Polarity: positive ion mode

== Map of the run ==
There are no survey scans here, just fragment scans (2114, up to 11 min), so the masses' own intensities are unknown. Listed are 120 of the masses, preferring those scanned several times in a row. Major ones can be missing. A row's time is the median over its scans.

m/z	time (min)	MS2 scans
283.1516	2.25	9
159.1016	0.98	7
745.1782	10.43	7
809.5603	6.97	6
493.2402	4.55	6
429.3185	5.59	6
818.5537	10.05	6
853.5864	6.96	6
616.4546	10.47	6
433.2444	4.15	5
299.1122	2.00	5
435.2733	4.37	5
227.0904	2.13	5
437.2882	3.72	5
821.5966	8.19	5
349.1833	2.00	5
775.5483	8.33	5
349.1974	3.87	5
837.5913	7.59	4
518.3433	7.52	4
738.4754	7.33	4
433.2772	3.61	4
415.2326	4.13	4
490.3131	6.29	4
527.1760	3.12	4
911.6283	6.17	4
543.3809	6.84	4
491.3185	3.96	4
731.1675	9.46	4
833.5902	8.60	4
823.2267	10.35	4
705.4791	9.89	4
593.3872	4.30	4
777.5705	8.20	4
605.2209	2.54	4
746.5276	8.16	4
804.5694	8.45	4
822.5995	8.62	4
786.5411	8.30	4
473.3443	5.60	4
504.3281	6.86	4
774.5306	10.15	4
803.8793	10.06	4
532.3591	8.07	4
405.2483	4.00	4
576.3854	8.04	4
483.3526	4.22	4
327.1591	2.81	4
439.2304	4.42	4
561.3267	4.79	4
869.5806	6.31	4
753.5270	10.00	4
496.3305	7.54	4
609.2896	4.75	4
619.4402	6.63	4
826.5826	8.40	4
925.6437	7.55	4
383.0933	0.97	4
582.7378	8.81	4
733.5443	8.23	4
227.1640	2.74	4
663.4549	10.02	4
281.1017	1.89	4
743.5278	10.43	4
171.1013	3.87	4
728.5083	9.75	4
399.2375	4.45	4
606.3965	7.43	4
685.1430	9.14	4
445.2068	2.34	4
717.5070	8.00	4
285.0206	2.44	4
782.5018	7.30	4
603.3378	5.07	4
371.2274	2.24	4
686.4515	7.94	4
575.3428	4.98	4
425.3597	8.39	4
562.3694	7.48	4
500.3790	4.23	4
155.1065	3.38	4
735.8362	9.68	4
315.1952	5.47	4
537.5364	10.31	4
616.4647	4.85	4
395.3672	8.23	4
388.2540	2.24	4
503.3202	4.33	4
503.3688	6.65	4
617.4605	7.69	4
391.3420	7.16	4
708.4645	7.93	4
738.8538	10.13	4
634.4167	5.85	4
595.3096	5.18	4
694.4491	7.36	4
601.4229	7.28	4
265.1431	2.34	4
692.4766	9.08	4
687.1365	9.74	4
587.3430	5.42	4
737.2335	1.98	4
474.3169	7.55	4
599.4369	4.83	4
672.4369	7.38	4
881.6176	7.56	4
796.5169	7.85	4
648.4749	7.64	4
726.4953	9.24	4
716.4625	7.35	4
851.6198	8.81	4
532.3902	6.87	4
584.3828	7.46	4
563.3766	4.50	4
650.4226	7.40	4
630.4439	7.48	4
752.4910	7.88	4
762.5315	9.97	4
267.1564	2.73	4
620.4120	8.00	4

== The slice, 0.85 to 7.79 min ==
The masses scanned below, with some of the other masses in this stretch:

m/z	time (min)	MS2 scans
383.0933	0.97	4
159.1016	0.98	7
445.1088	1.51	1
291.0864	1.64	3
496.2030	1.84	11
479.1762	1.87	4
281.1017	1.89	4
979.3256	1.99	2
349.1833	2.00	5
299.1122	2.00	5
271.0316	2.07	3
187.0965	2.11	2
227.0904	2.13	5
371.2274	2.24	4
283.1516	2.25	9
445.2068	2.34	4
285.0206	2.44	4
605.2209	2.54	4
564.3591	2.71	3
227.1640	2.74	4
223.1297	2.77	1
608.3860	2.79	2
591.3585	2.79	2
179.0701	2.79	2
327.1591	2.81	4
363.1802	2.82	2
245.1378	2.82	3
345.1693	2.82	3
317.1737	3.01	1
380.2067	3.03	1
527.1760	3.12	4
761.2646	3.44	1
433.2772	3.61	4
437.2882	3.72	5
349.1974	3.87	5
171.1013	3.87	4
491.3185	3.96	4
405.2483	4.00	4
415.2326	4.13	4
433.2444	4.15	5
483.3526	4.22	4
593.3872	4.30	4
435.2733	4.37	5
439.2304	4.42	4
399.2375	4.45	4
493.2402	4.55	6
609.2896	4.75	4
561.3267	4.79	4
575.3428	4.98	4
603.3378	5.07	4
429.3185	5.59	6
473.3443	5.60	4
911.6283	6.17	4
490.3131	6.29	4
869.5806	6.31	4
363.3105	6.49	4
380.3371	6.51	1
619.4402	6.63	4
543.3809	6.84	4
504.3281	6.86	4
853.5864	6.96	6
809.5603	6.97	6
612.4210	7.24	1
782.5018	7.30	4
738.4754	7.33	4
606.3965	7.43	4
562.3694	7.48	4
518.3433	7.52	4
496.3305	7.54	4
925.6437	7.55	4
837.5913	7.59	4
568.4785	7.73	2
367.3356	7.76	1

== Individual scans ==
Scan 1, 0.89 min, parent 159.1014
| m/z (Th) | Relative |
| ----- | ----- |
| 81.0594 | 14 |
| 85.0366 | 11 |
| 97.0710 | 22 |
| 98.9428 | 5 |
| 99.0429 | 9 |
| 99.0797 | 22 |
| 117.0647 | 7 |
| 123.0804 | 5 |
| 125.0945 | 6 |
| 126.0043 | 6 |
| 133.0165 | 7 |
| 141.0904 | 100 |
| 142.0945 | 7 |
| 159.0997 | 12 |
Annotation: Likely formula C8H14O3 ([M+H]+, ion C8H15O3+). Estimated probability 0.93.
Annotated peaks: 159.0997: C8H15O3+ (precursor); 141.0904: C8H13O2+; 123.0804: C8H11O+; 99.0797: C6H11O+; 99.0429: C5H7O2+

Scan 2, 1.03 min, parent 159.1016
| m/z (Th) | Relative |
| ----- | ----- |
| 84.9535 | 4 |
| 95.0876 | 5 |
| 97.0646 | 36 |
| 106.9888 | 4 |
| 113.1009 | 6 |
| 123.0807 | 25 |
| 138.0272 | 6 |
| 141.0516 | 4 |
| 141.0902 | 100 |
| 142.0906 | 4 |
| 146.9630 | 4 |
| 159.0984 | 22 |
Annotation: Likely formula C8H14O3 ([M+H]+, ion C8H15O3+). Estimated probability 0.97.
Structure candidates for C8H14O3 [M+H]+, most likely first: 7-keto-n-caprylic acid, CC(=O)CCCCCC(=O)O 0.10; other 0.90
Annotated peaks: 141.0902: C8H13O2+; 123.0807: C8H11O+; 97.0646: C6H9O+

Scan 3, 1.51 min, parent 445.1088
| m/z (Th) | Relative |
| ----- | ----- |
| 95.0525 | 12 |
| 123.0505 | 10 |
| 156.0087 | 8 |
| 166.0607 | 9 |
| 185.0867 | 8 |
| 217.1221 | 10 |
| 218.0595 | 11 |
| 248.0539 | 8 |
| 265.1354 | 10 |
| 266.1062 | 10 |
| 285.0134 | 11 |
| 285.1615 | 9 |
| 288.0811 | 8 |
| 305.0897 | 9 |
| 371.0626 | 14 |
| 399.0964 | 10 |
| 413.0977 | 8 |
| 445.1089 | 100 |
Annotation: Ion formula probably C20H22NaO10+. This ion alone may not settle the call.

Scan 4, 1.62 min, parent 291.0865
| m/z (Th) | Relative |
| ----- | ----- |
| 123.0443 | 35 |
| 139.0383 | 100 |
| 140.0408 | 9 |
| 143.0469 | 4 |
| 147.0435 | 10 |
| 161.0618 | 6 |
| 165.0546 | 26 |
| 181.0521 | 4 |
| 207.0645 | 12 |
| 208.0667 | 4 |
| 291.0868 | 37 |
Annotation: Level 2: epicatechin | C15H14O6 | [M+H]+ | Oc1cc(C2Oc3cc(O)cc(O)c3CC2O)ccc1O Could also be 3`,4,4`,5,7-Pentahydroxyflavan (Oc1cc(O)c2c(c1)OC(c1ccc(O)c(O)c1)CC2O).
Annotated peaks: 291.0868: C15H15O6+ (precursor); 207.0645: C11H11O4+; 165.0546: C9H9O3+; 147.0435: C9H7O2+; 139.0383: C7H7O3+; 123.0443: C7H7O2+

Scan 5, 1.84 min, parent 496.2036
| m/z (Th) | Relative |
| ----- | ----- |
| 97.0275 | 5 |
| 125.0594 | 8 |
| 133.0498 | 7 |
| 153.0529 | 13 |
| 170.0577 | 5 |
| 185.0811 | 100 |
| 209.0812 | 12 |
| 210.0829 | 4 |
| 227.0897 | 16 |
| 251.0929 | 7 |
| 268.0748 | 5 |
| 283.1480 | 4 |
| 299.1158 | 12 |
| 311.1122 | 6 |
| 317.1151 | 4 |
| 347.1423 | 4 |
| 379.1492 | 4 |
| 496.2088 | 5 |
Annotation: Level 3: C20H30O13 | [M+NH4]+ | 2-[(3,4,5-trihydroxyoxan-2-yl)oxymethyl]-6-(3,4,5-trimethoxyphenoxy)oxane-3,4,5-triol or isomer | COc1cc(OC2OC(COC3OCC(O)C(O)C3O)C(O)C(O)C2O)cc(OC)c1OC The isomer Kelampayoside A (COc1cc(OC2OC(COC3OCC(O)(CO)C3O)C(O)C(O)C2O)cc(OC)c1OC) fits about as well.
Annotated peaks: 299.1158: C17H17NO4+•; 209.0812: C11H13O4+; 185.0811: C9H13O4+; 133.0498: C5H9O4+; 125.0594: C7H9O2+; 97.0275: C5H5O2+

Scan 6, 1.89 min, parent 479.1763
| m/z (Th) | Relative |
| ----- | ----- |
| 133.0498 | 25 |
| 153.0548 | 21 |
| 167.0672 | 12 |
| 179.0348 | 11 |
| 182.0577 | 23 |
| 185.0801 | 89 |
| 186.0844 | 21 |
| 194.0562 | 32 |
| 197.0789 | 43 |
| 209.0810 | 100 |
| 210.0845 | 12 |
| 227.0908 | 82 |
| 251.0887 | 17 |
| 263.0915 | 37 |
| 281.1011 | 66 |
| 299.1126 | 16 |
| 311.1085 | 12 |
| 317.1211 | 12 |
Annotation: Appears at about the same time as scan 5, and together they fit one molecule, C20H30O13, as [M+NH4]+ there and [M+H]+ here. Without that clue: [M+H]+ of C20H30O13. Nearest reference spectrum Kelampayoside A, O1C(COC2OCC(O)(CO)C2O)C(O)C(O)C(O)C1Oc1cc(OC)c(OC)c(OC)c1; the fit is partial, so an isomer is as likely. Ambiguous: 2-[(3,4,5-trihydroxyoxan-2-yl)oxymethyl]-6-(3,4,5-trimethoxyphenoxy)oxane-3,4,5-triol (COc1cc(OC2OC(COC3OCC(O)C(O)C3O)C(O)C(O)C2O)cc(OC)c1OC) fits too.
Annotated peaks: 299.1126: C14H19O7+; 281.1011: C14H17O6+; 263.0915: C14H15O5+; 227.0908: C11H15O5+; 209.0810: C11H13O4+; 194.0562: C10H10O4+•; 185.0801: C9H13O4+; 182.0577: C9H10O4+•; 153.0548: C8H9O3+; 133.0498: C5H9O4+

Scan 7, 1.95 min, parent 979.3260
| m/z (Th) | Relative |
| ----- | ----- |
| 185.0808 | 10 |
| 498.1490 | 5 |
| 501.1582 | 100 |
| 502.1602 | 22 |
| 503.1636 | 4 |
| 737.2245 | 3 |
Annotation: The ion is C40H60NaO26+. Estimated probability 0.97.
Annotated peaks: 185.0808: C9H13O4+

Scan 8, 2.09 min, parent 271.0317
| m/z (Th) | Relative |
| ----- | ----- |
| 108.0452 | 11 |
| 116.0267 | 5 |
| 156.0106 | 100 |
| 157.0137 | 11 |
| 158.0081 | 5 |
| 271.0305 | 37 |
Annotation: sulfamethizole, C9H10N4O2S2, [M+H]+, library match (level 2). SMILES O=S(=O)(Nc1nnc(C)s1)c1ccc(N)cc1.
Annotated peaks: 271.0305: C9H11N4O2S2+ (precursor); 158.0081: C6H8NS2+; 156.0106: C6H6NO2S+; 116.0267: C3H6N3S+

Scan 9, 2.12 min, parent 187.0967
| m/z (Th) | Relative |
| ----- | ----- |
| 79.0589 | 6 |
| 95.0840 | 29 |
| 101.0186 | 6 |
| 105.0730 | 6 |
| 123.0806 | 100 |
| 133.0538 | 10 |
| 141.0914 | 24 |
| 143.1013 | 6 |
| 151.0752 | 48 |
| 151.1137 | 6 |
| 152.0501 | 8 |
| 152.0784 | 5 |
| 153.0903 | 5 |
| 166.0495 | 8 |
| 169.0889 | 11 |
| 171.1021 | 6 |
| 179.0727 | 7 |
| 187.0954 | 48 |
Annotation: Likely formula C9H14O4 ([M+H]+, ion C9H15O4+). Estimated probability 0.93.
Structure candidates for C9H14O4 [M+H]+, most likely first: 3-(7-oxooxepan-2-yl)propanoic acid, O=C(O)CCC1CCCCC(=O)O1 0.06; other 0.94
Annotated peaks: 187.0954: C9H15O4+ (precursor); 151.0752: C9H11O2+; 141.0914: C8H13O2+; 123.0806: C8H11O+

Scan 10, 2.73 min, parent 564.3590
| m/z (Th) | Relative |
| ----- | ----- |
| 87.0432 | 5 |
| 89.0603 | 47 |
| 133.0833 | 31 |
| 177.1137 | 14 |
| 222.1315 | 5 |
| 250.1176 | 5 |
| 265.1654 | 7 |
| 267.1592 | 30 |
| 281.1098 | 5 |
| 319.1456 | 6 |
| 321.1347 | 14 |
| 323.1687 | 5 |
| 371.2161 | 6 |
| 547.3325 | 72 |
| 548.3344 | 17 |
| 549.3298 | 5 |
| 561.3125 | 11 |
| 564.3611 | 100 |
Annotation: [M+NH4]+ of C24H50O13, probably dodecaethylene glycol, OCCOCCOCCOCCOCCOCCOCCOCCOCCOCCOCCOCCO. Estimated probability 0.85.
Structure candidates for C24H50O13 [M+NH4]+, most likely first: dodecaethylene glycol, OCCOCCOCCOCCOCCOCCOCCOCCOCCOCCOCCOCCO 0.85; other 0.15
Annotated peaks: 564.3611: C24H54NO13+ (precursor); 547.3325: C24H51O13+; 267.1592: C15H23O4+; 177.1137: C11H15NO+•; 89.0603: C4H9O2+; 87.0432: C4H7O2+

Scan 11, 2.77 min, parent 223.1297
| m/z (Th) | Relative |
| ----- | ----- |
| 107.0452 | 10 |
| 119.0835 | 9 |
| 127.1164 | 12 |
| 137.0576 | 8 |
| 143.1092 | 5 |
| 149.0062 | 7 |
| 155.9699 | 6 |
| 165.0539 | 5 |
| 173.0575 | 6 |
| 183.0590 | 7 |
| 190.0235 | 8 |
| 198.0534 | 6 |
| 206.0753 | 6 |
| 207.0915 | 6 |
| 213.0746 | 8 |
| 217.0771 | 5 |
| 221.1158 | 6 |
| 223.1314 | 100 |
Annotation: Ion formula probably C11H20NaO3+. This scan alone may not settle the call.

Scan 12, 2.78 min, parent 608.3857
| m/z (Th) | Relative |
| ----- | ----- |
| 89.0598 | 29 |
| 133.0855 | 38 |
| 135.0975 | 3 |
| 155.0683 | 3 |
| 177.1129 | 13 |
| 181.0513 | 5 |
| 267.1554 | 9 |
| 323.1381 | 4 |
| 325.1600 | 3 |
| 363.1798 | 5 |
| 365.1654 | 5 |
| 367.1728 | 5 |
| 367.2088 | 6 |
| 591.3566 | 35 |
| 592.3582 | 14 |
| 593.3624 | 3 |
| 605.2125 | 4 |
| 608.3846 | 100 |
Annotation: [M+NH4]+ of C26H54O14, probably HO-PEG13-OH, OCCOCCOCCOCCOCCOCCOCCOCCOCCOCCOCCOCCOCCO. Estimated probability 0.82.
Structure candidates for C26H54O14 [M+NH4]+, most likely first: HO-PEG13-OH, OCCOCCOCCOCCOCCOCCOCCOCCOCCOCCOCCOCCOCCO 0.82; other 0.18
Annotated peaks: 608.3846: C26H58NO14+ (precursor); 591.3566: C26H55O14+; 181.0513: C12H7NO+•; 133.0855: C6H13O3+; 89.0598: C4H9O2+

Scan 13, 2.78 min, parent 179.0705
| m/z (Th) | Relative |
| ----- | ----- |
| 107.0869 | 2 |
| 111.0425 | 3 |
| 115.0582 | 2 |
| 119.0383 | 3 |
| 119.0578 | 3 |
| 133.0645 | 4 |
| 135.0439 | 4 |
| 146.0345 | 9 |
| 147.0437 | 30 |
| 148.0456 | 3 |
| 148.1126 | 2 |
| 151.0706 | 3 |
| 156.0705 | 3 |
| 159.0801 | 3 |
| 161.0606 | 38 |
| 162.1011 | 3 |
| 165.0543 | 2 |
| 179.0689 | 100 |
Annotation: The ion is C10H11O3+. This scan alone may not settle the call.

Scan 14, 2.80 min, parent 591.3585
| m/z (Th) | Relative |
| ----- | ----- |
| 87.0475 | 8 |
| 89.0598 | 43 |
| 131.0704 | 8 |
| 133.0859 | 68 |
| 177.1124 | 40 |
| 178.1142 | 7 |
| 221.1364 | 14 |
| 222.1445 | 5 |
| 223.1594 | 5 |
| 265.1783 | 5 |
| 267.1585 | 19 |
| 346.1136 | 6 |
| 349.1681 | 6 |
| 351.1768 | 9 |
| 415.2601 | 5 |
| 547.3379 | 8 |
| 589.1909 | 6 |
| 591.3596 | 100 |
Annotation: Elutes with scan 12, and the two masses fit one molecule, C26H54O14, as [M+NH4]+ there and [M+H]+ here. [M+H]+ of C26H54O14, probably HO-PEG13-OH, OCCOCCOCCOCCOCCOCCOCCOCCOCCOCCOCCOCCOCCO. This scan alone may not settle the call. Estimated probability 0.78.
Structure candidates for C26H54O14 [M+H]+, most likely first: HO-PEG13-OH, OCCOCCOCCOCCOCCOCCOCCOCCOCCOCCOCCOCCOCCO 0.78; other 0.22
Annotated peaks: 591.3596: C26H55O14+ (precursor); 267.1585: C15H23O4+; 265.1783: C16H25O3+; 177.1124: C8H17O4+; 133.0859: C6H13O3+; 131.0704: C6H11O3+; 89.0598: C4H9O2+

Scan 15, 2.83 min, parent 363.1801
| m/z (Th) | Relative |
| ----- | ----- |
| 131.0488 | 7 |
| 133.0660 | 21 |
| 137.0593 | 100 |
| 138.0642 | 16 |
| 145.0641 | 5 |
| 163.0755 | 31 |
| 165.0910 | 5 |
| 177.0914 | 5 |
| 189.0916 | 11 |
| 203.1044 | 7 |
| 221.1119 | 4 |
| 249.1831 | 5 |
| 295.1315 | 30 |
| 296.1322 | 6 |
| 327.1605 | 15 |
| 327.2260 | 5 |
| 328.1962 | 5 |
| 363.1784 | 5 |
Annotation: [M+H]+ of C20H26O6, probably Secoisolariciresinol, COc1cc(CC(CO)C(CO)Cc2ccc(O)c(OC)c2)ccc1O. Estimated probability 0.86.
Structure candidates for C20H26O6 [M+H]+, most likely first: Secoisolariciresinol, COc1cc(CC(CO)C(CO)Cc2ccc(O)c(OC)c2)ccc1O 0.86; other 0.14
Annotated peaks: 363.1784: C20H27O6+ (precursor); 295.1315: C19H19O3+; 189.0916: C12H13O2+; 177.0914: C11H13O2+; 165.0910: C10H13O2+; 163.0755: C10H11O2+; 145.0641: C10H9O+; 137.0593: C8H9O2+; 131.0488: C9H7O+

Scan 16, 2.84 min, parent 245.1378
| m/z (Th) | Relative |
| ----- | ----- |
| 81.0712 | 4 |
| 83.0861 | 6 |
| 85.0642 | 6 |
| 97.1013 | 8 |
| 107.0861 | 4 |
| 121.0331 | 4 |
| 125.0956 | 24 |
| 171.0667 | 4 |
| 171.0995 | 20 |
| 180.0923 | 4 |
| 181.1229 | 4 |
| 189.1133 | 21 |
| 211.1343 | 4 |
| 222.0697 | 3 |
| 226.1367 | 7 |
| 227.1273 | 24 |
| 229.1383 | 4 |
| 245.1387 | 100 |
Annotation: The ion is C12H21O5+.

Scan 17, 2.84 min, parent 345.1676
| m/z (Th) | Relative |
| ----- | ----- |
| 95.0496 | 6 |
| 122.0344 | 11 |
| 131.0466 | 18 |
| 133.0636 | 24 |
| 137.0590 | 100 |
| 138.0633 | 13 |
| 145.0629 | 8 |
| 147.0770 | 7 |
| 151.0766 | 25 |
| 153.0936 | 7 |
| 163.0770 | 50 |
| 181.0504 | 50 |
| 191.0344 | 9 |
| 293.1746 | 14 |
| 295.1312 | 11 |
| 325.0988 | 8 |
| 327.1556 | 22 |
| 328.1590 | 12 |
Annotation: The ion is C20H25O5+. This scan alone may not settle the call.

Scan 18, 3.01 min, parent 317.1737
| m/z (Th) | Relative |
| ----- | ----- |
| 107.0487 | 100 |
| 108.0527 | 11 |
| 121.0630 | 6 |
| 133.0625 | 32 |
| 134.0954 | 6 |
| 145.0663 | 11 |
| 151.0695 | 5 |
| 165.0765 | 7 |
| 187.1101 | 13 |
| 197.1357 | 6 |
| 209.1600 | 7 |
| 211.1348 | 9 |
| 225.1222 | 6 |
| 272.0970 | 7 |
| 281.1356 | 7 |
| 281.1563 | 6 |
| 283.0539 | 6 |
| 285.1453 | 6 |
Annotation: The ion is C19H25O4+. Estimated probability 0.91.
Annotated peaks: 107.0487: C7H7O+

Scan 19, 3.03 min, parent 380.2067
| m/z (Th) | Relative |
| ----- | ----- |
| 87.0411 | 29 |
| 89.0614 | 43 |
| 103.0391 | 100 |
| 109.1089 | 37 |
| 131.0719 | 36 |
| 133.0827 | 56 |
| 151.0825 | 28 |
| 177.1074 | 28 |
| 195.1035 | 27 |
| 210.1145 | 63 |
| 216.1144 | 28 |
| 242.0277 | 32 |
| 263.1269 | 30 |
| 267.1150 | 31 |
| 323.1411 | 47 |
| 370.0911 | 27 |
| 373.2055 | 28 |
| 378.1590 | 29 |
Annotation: Ion formula probably C20H30NO6+.

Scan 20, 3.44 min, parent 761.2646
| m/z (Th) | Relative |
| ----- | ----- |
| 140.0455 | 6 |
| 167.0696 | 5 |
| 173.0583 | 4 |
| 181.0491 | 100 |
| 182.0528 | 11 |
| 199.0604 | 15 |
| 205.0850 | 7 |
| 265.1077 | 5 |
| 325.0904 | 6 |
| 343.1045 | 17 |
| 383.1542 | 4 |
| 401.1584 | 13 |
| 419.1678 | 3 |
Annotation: Likely formula C37H44O17 ([M+H]+, ion C37H45O17+). Estimated probability 0.93.
Structure candidates for C37H44O17 [M+H]+, most likely first: COc1cc(C(=O)OCC2OC(Oc3c(OC)cc(C4OCC5C(c6cc(OC)c(O)c(OC)c6)OCC45)cc3OC)C(O)C(O)C2O)cc(OC)c1O (in silico) 0.21; other 0.79
Annotated peaks: 401.1584: C22H25O7+; 325.0904: C15H17O8+; 265.1077: C14H17O5+; 205.0850: C12H13O3+; 199.0604: C9H11O5+; 181.0491: C9H9O4+; 167.0696: C9H11O3+

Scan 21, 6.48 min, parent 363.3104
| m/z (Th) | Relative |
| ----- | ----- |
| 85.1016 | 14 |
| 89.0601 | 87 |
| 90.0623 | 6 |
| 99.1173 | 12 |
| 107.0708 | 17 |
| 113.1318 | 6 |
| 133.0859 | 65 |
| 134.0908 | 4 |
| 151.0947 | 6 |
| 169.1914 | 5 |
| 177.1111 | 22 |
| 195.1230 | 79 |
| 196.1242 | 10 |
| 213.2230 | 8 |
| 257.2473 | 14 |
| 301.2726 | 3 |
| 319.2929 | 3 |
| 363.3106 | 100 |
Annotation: The ion is C20H43O5+. Estimated probability 1.00.
Annotated peaks: 363.3106: C20H43O5+ (precursor); 257.2473: C16H33O2+; 195.1230: C8H19O5+; 113.1318: C8H17+; 107.0708: C4H11O3+; 99.1173: C7H15+; 85.1016: C6H13+

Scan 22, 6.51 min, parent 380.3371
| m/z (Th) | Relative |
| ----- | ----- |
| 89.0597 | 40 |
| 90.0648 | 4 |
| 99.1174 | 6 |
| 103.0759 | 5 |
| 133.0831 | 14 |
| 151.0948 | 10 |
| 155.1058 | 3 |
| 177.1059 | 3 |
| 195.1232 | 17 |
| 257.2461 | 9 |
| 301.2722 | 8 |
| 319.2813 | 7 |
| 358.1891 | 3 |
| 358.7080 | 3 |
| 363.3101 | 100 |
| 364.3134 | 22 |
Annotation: Tentatively 3,6,9,12-Tetraoxatetracosan-1-ol, CCCCCCCCCCCCOCCOCCOCCOCCO or a related isomer (C20H42O5, [M+NH4]+). Estimated probability 0.58. Class: Organooxygen compounds. This scan alone may not settle the call.
Annotated peaks: 363.3101: C20H43O5+; 301.2722: C18H37O3+; 195.1232: C8H19O5+; 103.0759: C5H11O2+; 99.1174: C7H15+

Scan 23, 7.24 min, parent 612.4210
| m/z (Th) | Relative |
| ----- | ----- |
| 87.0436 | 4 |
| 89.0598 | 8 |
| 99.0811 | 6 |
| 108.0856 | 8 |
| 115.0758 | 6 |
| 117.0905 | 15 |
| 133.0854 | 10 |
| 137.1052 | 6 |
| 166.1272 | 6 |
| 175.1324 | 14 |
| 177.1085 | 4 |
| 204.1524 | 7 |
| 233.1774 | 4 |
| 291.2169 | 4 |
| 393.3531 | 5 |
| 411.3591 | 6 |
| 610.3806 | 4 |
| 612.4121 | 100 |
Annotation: Low-mass fragments fit 115.0758 C6H11O2+, 89.0598 C4H9O2+, 87.0436 C4H7O2+.

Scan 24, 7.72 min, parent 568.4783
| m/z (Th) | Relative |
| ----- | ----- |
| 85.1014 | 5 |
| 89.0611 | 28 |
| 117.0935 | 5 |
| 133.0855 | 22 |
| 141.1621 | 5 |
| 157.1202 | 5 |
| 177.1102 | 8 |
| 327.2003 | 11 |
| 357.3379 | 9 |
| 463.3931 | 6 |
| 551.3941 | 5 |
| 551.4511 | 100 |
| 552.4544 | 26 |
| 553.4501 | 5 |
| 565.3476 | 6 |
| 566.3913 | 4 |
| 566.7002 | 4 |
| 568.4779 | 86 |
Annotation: The ion is C30H66NO8+. This ion alone may not settle the call. Estimated probability 0.90.
Annotated peaks: 568.4779: C30H66NO8+ (precursor); 551.4511: C30H63O8+; 327.2003: C14H31O8+; 85.1014: C6H13+

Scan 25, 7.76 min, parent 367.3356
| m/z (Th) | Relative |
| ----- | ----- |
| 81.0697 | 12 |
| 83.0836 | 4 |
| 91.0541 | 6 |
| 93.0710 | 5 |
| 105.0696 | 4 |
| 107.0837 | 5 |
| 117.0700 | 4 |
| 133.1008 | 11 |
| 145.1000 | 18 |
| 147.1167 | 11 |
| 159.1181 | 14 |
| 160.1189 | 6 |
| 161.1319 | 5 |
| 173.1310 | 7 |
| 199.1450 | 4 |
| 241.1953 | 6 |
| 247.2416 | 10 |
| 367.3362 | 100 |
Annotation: The ion is C27H43+. Estimated probability 0.99.
Structure candidates, most likely first: 22R-hydroxycholesterol (LMST01010086), CC(C)CCC(O)C(C)C1CCC2C3CC=C4CC(O)CCC4(C)C3CCC12C as [M+H-2H2O]+ 0.26; cholest-5-ene-3beta,24-diol, CC(C)C(O)CCC(C)C1CCC2C3CC=C4CC(O)CCC4(C)C3CCC12C as [M+H-2H2O]+ 0.15; 20S-Hydroxycholesterol, CC(C)CCCC(C)(O)C1CCC2C3CC=C4CC(O)CCC4(C)C3CCC21C as [M+H-2H2O]+ 0.08; CC(C)=CCCC(C)C1CCC2C3CC=C4C=CCCC4(C)C3CCC12C as [M+H]+ 0.08; other 0.43
Annotated peaks: 367.3362: C27H43+ (precursor); 247.2416: C18H31+; 241.1953: C18H25+; 161.1319: C12H17+; 147.1167: C11H15+; 145.1000: C11H13+; 133.1008: C10H13+; 117.0700: C9H9+; 105.0696: C8H9+; 91.0541: C7H7+; 81.0697: C6H9+

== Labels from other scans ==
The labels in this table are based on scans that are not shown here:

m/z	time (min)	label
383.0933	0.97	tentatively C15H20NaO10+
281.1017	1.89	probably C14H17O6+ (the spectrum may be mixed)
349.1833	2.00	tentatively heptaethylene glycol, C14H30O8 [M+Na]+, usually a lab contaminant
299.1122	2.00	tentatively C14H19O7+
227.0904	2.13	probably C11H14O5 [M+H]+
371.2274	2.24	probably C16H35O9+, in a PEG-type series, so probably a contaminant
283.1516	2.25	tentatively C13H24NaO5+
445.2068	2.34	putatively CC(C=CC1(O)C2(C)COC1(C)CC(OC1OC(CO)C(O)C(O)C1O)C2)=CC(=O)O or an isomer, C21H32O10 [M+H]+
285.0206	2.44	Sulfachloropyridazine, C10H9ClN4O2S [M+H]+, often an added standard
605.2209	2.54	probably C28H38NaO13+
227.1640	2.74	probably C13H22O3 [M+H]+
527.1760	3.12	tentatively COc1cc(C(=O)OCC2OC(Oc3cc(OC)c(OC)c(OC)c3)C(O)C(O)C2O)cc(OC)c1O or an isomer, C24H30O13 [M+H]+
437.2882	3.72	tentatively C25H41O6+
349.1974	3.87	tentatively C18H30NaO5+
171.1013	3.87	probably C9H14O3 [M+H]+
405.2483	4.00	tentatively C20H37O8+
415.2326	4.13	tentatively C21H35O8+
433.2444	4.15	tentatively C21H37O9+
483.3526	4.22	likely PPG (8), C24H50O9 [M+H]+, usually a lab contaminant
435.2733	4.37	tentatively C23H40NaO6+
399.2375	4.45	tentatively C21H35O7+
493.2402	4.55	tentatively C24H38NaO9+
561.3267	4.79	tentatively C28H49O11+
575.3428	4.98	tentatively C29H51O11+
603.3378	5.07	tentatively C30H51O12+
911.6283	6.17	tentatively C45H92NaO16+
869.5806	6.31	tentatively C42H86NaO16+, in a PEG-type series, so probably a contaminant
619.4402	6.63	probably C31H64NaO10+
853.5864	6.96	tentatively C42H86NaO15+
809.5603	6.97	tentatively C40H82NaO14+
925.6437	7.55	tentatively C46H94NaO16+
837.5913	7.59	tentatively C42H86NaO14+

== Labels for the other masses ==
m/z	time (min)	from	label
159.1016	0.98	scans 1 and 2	probably C8H14O3 [M+H]+
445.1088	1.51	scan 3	tentatively C20H22NaO10+
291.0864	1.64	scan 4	putatively epicatechin or an isomer, C15H14O6 [M+H]+
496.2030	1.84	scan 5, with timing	tentatively 2-[(3,4,5-trihydroxyoxan-2-yl)oxymethyl]-6-(3,4,5-trimethoxyphenoxy)oxane-3,4,5-triol or an isomer, C20H30O13 [M+NH4]+, though it may just be [M+NH4]+ of the molecule that gives 479.1762 (tentatively Kelampayoside A or an isomer)
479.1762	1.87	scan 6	tentatively Kelampayoside A or an isomer, C20H30O13 [M+H]+
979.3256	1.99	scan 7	C40H60NaO26+
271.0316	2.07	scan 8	putatively sulfamethizole, C9H10N4O2S2 [M+H]+, often an added standard
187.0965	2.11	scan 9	probably C9H14O4 [M+H]+
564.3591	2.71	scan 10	likely dodecaethylene glycol, C24H50O13 [M+NH4]+, usually a lab contaminant
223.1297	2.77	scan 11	tentatively C11H20NaO3+
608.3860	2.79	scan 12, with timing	probably [M+NH4]+ of the molecule that gives 591.3585 (likely HO-PEG13-OH), usually a lab contaminant
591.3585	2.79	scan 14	likely HO-PEG13-OH, C26H54O14 [M+H]+, usually a lab contaminant
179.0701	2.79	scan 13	probably C10H11O3+
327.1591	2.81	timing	probably [M+H-2H2O]+ of the molecule that gives 363.1802 (likely Secoisolariciresinol)
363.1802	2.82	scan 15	likely Secoisolariciresinol, C20H26O6 [M+H]+
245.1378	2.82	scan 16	probably C12H21O5+
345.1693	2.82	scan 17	probably C20H25O5+
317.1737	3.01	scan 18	C19H25O4+
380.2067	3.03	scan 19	tentatively C20H30NO6+
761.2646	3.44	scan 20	probably C37H44O17 [M+H]+
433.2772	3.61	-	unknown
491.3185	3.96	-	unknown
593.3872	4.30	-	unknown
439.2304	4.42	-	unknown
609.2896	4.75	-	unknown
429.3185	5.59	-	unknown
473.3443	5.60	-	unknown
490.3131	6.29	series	probably an ethoxylated polymer, in a series with steps of C2H4O
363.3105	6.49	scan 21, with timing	probably [M+H]+ of the molecule that gives 380.3371 (tentatively 3,6,9,12-Tetraoxatetracosan-1-ol or an isomer), usually a lab contaminant
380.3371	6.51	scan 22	tentatively 3,6,9,12-Tetraoxatetracosan-1-ol or an isomer, C20H42O5 [M+NH4]+, usually a lab contaminant
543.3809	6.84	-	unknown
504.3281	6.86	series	probably an ethoxylated polymer, in a series with steps of C2H4O
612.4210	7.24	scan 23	unknown
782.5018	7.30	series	probably an ethoxylated polymer, in a series with steps of C2H4O
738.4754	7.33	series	probably an ethoxylated polymer, in a series with steps of C2H4O
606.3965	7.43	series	probably an ethoxylated polymer, in a series with steps of C2H4O
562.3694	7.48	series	probably an ethoxylated polymer, in a series with steps of C2H4O
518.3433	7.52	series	probably an ethoxylated polymer, in a series with steps of C2H4O
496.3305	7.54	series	probably an ethoxylated polymer, in a series with steps of C2H4O
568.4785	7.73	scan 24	probably C30H66NO8+
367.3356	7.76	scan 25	C27H43+

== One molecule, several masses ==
- At 2.79 min, 2 masses probably come from one molecule, likely HO-PEG13-OH (C26H54O14), usually a lab contaminant: 591.3585 [M+H]+ and 608.3860 [M+NH4]+.
- At 2.82 min, 2 masses probably come from one molecule, likely Secoisolariciresinol (C20H26O6): 363.1802 [M+H]+ and 327.1591 [M+H-2H2O]+.
- At 6.51 min, 2 masses probably come from one molecule, tentatively 3,6,9,12-Tetraoxatetracosan-1-ol or an isomer (C20H42O5), usually a lab contaminant: 380.3371 [M+NH4]+ and 363.3105 [M+H]+.